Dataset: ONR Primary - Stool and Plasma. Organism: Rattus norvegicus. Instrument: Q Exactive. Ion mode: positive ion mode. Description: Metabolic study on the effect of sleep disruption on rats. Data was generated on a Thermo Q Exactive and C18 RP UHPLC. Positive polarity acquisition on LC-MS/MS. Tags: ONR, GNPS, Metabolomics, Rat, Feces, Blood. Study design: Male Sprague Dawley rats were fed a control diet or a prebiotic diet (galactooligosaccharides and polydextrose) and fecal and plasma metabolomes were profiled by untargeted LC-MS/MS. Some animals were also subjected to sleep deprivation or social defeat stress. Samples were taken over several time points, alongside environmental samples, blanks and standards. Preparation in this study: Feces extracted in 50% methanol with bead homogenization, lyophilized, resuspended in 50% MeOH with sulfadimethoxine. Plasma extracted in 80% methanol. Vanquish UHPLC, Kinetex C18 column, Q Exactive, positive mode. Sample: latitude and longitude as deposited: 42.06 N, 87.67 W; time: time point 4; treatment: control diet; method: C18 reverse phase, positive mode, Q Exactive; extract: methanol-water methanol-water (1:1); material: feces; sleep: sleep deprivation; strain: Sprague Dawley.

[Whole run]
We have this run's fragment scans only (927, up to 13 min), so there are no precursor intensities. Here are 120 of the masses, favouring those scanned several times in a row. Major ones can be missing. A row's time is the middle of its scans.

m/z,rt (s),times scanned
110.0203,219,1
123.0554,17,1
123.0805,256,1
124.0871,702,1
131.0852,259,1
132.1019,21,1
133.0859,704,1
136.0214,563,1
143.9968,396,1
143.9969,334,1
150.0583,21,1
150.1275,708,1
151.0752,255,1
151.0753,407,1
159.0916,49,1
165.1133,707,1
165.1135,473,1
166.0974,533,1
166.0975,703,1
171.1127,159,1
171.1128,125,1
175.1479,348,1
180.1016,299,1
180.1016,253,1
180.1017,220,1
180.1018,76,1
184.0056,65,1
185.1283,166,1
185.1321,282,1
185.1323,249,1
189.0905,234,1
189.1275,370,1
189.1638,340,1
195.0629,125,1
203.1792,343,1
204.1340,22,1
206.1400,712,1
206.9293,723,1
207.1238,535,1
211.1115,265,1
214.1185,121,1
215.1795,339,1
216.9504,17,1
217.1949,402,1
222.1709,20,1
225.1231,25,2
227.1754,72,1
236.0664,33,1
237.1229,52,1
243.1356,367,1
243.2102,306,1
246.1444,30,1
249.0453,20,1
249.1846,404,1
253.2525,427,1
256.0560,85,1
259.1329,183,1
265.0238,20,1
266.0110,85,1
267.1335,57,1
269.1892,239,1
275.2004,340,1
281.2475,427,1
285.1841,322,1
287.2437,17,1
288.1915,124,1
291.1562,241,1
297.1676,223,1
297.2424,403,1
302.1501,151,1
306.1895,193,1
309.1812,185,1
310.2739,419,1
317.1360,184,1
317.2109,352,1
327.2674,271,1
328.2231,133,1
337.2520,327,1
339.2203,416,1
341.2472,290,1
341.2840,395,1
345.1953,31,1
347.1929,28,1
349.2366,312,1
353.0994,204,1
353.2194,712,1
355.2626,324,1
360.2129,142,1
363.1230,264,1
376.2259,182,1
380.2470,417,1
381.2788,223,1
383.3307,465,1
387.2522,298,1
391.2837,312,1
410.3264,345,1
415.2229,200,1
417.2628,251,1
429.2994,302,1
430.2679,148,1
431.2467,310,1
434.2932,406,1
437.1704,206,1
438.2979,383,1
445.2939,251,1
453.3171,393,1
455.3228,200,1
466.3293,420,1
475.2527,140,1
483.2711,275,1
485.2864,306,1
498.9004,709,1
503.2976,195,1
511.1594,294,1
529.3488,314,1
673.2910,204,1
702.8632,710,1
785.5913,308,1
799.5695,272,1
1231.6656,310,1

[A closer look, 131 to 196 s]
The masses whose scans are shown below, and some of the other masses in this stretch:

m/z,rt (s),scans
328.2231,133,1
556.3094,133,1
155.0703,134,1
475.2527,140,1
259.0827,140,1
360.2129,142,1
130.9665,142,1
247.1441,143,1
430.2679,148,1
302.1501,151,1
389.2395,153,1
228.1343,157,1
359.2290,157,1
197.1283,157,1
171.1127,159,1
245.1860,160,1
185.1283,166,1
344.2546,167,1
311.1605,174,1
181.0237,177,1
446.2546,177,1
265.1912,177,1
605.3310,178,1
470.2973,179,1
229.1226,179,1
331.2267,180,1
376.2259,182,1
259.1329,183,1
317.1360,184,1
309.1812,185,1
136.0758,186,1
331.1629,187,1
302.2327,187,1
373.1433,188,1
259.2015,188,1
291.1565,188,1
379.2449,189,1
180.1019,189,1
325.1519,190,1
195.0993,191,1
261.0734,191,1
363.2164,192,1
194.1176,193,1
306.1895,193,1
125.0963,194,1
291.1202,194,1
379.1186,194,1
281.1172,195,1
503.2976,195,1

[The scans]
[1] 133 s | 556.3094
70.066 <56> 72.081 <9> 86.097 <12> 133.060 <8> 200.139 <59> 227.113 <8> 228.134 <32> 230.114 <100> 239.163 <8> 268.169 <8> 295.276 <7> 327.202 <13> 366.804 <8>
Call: Likely formula C24H41N7O8 ([M+H]+, ion C24H42N7O8+).
Peak assignments: 295.276 C18H35N2O+; 268.169 C18H22NO+; 230.114 C9H16N3O4+; 228.134 C10H18N3O3+; 227.113 C8H19O7+; 200.139 C9H18N3O2+; 133.060 C4H9N2O3+; 86.097 C5H12N+; 72.081 C4H10N+; 70.066 C4H8N+
Possible structures for C24H41N7O8 [M+H]+ (probability): CCC(C)C(NC(=O)C(N)CC(N)=O)C(=O)NC(C(=O)N1CCCC1C(=O)NC(CC(N)=O)C(=O)O)C(C)C (in silico): 0.12; CC(C)CC(NC(=O)C(N)CC(N)=O)C(=O)NC(C(=O)N1CCCC1C(=O)NC(CC(N)=O)C(=O)O)C(C)C (in silico): 0.03; other: 0.85

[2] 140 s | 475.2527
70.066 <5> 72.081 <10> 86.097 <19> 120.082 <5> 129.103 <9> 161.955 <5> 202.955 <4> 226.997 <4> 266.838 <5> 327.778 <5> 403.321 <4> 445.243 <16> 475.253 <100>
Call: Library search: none. No confident formula. Neutral losses: CH2O to 445.243. Low-mass fragments fit 129.103 C6H13N2O+, 86.097 C5H12N+, 72.081 C4H10N+.

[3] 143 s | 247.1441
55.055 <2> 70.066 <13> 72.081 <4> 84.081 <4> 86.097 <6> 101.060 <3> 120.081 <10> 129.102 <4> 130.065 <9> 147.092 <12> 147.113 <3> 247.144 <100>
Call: Tentative composition C14H19N2O2+.
Peak assignments: 247.144 C14H19N2O2+ precursor; 147.113 C6H15N2O2+ (C8H4 lost); 147.092 C9H11N2+ (C5H8O2 lost); 130.065 C9H8N+ (C5H11NO2 lost); 129.102 C6H13N2O+ (C8H6O lost); 120.081 C8H10N+ (C6H9NO2 lost); 101.060 C5H9O2+ (C9H10N2 lost); 86.097 C5H12N+ (C9H7NO2 lost); 84.081 C5H10N+ (C9H9NO2 lost); 72.081 C4H10N+ (C10H9NO2 lost); 70.066 C4H8N+ (C10H11NO2 lost); 55.055 C4H7+ (C10H12N2O2 lost)

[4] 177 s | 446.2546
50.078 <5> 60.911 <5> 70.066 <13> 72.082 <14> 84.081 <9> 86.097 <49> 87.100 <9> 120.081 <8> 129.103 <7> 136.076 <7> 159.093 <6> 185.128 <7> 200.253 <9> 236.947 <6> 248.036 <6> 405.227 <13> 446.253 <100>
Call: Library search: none. No confident formula. Low-mass fragments fit 136.076 C8H10NO+, 129.103 C6H13N2O+, 120.081 C8H10N+, 86.097 C5H12N+, 84.081 C5H10N+, 70.066 C4H8N+.

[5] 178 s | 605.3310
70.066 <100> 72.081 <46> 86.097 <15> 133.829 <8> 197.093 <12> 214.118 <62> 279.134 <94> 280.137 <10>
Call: Ion formula C29H45N6O8+; adduct and structure open. Likely class: Polypeptides.
Peak assignments: 279.134 C14H19N2O4+; 214.118 C9H16N3O3+; 197.093 C9H13N2O3+; 86.097 C5H12N+; 72.081 C4H10N+; 70.066 C4H8N+

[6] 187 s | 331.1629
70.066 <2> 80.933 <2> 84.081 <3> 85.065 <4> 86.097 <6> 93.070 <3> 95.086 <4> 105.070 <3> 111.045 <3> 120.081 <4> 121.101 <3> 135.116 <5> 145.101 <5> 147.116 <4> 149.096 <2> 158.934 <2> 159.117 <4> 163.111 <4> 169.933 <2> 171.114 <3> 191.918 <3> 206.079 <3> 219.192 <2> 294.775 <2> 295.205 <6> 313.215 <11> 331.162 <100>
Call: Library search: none. No confident formula. Low-mass fragments fit 159.117 C12H15+, 149.096 C10H13O+, 145.101 C11H13+, 135.116 C10H15+, 121.101 C9H13+, 120.081 C8H10N+, 111.045 C6H7O2+, 105.070 C8H9+, 95.086 C7H11+, 93.070 C7H9+, 86.097 C5H12N+, 85.065 C5H9O+, 84.081 C5H10N+, 70.066 C4H8N+.

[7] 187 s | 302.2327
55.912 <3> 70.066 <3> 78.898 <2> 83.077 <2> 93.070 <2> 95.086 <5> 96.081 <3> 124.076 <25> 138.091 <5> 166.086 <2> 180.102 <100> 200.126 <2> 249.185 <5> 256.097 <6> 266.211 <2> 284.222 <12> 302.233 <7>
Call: Likely formula C16H31NO4 ([M+H]+, ion C16H32NO4+). Some main peaks are unassigned, so the spectrum may be mixed.

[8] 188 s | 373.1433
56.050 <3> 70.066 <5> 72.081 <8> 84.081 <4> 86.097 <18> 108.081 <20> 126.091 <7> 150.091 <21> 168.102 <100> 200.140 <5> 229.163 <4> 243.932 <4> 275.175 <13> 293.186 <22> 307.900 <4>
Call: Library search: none. Ranked ion formulas (unconfirmed): C16H25N2O6S+ 0.13. Low-mass fragments fit 150.091 C9H12NO+, 126.091 C7H12NO+, 108.081 C7H10N+, 86.097 C5H12N+, 72.081 C4H10N+, 70.066 C4H8N+.

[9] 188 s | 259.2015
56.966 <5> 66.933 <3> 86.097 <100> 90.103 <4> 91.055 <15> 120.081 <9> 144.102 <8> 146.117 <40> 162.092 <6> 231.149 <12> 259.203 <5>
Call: Likely formula C13H26N2O3 ([M+H]+, ion C13H27N2O3+). Likely class: Carboxylic acids and derivatives.
Peak assignments: 259.203 C13H27N2O3+ precursor; 146.117 C7H16NO2+ (C6H11NO lost); 144.102 C7H14NO2+ (C6H13NO lost); 120.081 C8H10N+; 91.055 C7H7+; 86.097 C5H12N+ (C8H15NO3 lost)
Possible structures for C13H26N2O3 [M+H]+ (probability): Leu-leu-ome, COC(=O)C(CC(C)C)NC(=O)C(N)CC(C)C: 0.10; other: 0.90

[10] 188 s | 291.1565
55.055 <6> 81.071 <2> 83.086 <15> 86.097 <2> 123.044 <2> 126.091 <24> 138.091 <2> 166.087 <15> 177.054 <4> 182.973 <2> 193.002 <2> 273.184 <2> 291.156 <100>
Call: Tentative composition C15H24NaO4+. This spectrum alone may not be enough to confirm it.

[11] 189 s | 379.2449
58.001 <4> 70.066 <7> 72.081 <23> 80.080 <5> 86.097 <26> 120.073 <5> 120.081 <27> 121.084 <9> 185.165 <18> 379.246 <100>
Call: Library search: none. No confident formula. Low-mass fragments fit 120.081 C8H10N+, 86.097 C5H12N+, 72.081 C4H10N+, 70.066 C4H8N+.

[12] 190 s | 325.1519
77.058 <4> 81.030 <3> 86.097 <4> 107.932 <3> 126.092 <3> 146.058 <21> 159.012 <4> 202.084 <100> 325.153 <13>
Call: Ion formula C17H22N2NaO3+; adduct and structure open. A better scan would help confirm this.
Peak assignments: 325.153 C17H22N2NaO3+ precursor; 202.084 C10H13NNaO2+ (C7H9NO lost); 146.058 C7H9NNaO+ (C10H13NO2 lost); 86.097 C5H12N+

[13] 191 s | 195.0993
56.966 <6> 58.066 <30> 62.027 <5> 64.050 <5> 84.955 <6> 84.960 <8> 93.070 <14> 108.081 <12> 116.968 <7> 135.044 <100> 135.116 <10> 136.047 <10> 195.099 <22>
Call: Tentative composition C9H16NaO3+. This ion alone may not settle the call.

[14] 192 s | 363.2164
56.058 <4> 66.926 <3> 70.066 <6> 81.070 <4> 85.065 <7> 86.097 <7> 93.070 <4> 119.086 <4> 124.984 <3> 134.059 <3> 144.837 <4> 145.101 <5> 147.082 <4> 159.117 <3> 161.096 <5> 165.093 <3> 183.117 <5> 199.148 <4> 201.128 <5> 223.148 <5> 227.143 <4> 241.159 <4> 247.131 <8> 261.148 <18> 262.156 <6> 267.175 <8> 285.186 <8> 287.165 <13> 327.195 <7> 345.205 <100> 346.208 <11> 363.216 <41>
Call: Likely formula C21H30O5 ([M+H]+, ion C21H31O5+).
Peak assignments: 363.216 C21H31O5+ precursor; 345.205 C21H29O4+ (H2O lost); 327.195 C21H27O3+ (2 H2O lost); 287.165 C18H23O3+ (C3H8O2 lost); 285.186 C19H25O2+ (C2H6O3 lost); 267.175 C19H23O+; 261.148 C16H21O3+ (C5H10O2 lost); 227.143 C16H19O+ (C5H12O4 lost); 201.128 C14H17O+ (C7H14O4 lost); 199.148 C15H19+ (C6H12O5 lost); 183.117 C14H15+ (C7H16O5 lost); 161.096 C11H13O+; 145.101 C11H13+; 119.086 C9H11+; 93.070 C7H9+; 85.065 C5H9O+; 81.070 C6H9+
Possible structures for C21H30O5 [M+H]+ (probability): Poststerone, CC(=O)C1CCC2(O)C3=CC(=O)C4CC(O)C(O)CC4(C)C3CCC12C: 0.19; other: 0.81

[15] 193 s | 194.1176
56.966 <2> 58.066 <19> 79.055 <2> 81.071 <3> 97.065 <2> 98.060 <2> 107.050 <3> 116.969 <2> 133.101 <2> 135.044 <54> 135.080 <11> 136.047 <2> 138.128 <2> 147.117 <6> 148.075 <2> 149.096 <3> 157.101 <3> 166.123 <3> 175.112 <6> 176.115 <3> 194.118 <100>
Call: Tentatively (4-carboxyphenyl)methyl-trimethylazanium, C[N+](C)(C)Cc1ccc(C(=O)O)cc1 (C11H16NO2, [M]+).
Peak assignments: 194.118 C11H16NO2+ precursor; 166.123 C10H16NO+ (CO lost); 149.096 C10H13O+ (CH3NO lost); 148.075 C9H10NO+ (C2H6O lost); 138.128 C9H16N+ (C2O2 lost); 135.080 C9H11O+ (C2H5NO lost); 135.044 C8H7O2+ (C3H9N lost); 133.101 C10H13+ (CH3NO2 lost); 107.050 C7H7O+ (C4H9NO lost); 98.060 C5H8NO+ (C6H8O lost); 81.071 C6H9+ (C5H7NO2 lost); 79.055 C6H7+ (C5H9NO2 lost); 58.066 C3H8N+ (C8H8O2 lost)
Possible structures for C11H16NO2 [M]+ (probability): (4-carboxyphenyl)methyl-trimethylazanium, C[N+](C)(C)Cc1ccc(C(=O)O)cc1: 0.53; (3-carboxyphenyl)methyl-trimethylazanium, C[N+](C)(C)Cc1cccc(C(=O)O)c1: 0.06; other: 0.41

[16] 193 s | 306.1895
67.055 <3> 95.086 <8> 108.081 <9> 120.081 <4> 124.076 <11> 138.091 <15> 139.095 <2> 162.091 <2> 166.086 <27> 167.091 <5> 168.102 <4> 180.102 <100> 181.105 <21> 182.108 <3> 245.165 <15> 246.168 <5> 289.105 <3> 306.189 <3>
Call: Tentative composition C17H25N2O3+. The selected precursor is its M+1 isotope peak.

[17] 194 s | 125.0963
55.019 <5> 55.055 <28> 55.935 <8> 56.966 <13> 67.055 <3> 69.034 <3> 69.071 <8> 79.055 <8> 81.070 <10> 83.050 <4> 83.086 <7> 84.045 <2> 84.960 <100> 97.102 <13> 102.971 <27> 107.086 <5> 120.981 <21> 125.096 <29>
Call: Likely formula C8H12O ([M+H]+, ion C8H13O+). Some main peaks are unassigned, so the spectrum may be mixed.

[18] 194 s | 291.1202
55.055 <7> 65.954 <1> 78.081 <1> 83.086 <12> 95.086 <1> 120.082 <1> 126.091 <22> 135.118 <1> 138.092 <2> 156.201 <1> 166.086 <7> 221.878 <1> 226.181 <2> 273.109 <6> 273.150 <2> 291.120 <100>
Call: Tentative composition C14H20NaO5+. A better scan would help confirm this.

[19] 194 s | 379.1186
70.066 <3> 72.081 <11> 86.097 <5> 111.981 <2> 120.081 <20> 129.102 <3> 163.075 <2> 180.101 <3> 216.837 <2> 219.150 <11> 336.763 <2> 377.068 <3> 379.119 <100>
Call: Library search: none. No confident formula. Low-mass fragments fit 129.102 C6H13N2O+, 120.081 C8H10N+, 86.097 C5H12N+, 72.081 C4H10N+.

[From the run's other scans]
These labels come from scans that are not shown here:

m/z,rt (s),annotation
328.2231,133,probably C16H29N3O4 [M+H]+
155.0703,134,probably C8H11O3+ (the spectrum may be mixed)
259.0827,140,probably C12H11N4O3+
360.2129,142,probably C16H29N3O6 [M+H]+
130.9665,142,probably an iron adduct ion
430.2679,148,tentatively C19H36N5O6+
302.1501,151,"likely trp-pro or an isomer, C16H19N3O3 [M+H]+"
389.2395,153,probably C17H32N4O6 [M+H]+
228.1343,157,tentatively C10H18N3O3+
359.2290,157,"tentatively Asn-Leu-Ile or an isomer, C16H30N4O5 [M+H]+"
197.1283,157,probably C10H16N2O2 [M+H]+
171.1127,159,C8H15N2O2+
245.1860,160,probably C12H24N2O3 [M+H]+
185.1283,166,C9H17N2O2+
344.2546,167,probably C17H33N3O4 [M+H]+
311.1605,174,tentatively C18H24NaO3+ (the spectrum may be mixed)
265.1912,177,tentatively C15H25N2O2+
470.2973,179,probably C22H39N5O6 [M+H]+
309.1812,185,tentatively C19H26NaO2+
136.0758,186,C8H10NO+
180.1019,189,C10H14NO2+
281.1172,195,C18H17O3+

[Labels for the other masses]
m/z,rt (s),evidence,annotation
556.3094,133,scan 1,probably C24H41N7O8 [M+H]+
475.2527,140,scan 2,unassigned
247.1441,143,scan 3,tentatively C14H19N2O2+
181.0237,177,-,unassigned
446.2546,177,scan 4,unassigned
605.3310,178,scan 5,C29H45N6O8+
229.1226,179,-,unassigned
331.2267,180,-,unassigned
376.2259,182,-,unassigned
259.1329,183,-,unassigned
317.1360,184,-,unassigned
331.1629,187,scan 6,unassigned
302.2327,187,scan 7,probably C16H31NO4 [M+H]+ (the spectrum may be mixed)
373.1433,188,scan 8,unassigned
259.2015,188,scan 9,probably C13H26N2O3 [M+H]+
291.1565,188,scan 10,tentatively C15H24NaO4+
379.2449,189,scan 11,unassigned
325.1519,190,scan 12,probably C17H22N2NaO3+
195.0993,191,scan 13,tentatively C9H16NaO3+
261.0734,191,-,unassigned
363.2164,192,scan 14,probably C21H30O5 [M+H]+
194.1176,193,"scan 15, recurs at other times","tentatively (4-carboxyphenyl)methyl-trimethylazanium, C11H16NO2 [M]+, usually a lab contaminant (perhaps background, or a peak's tail)"
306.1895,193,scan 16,perhaps an isotope peak of C17H25N2O3+
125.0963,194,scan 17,probably C8H12O [M+H]+ (the spectrum may be mixed)
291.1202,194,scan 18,tentatively C14H20NaO5+
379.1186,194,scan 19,unassigned
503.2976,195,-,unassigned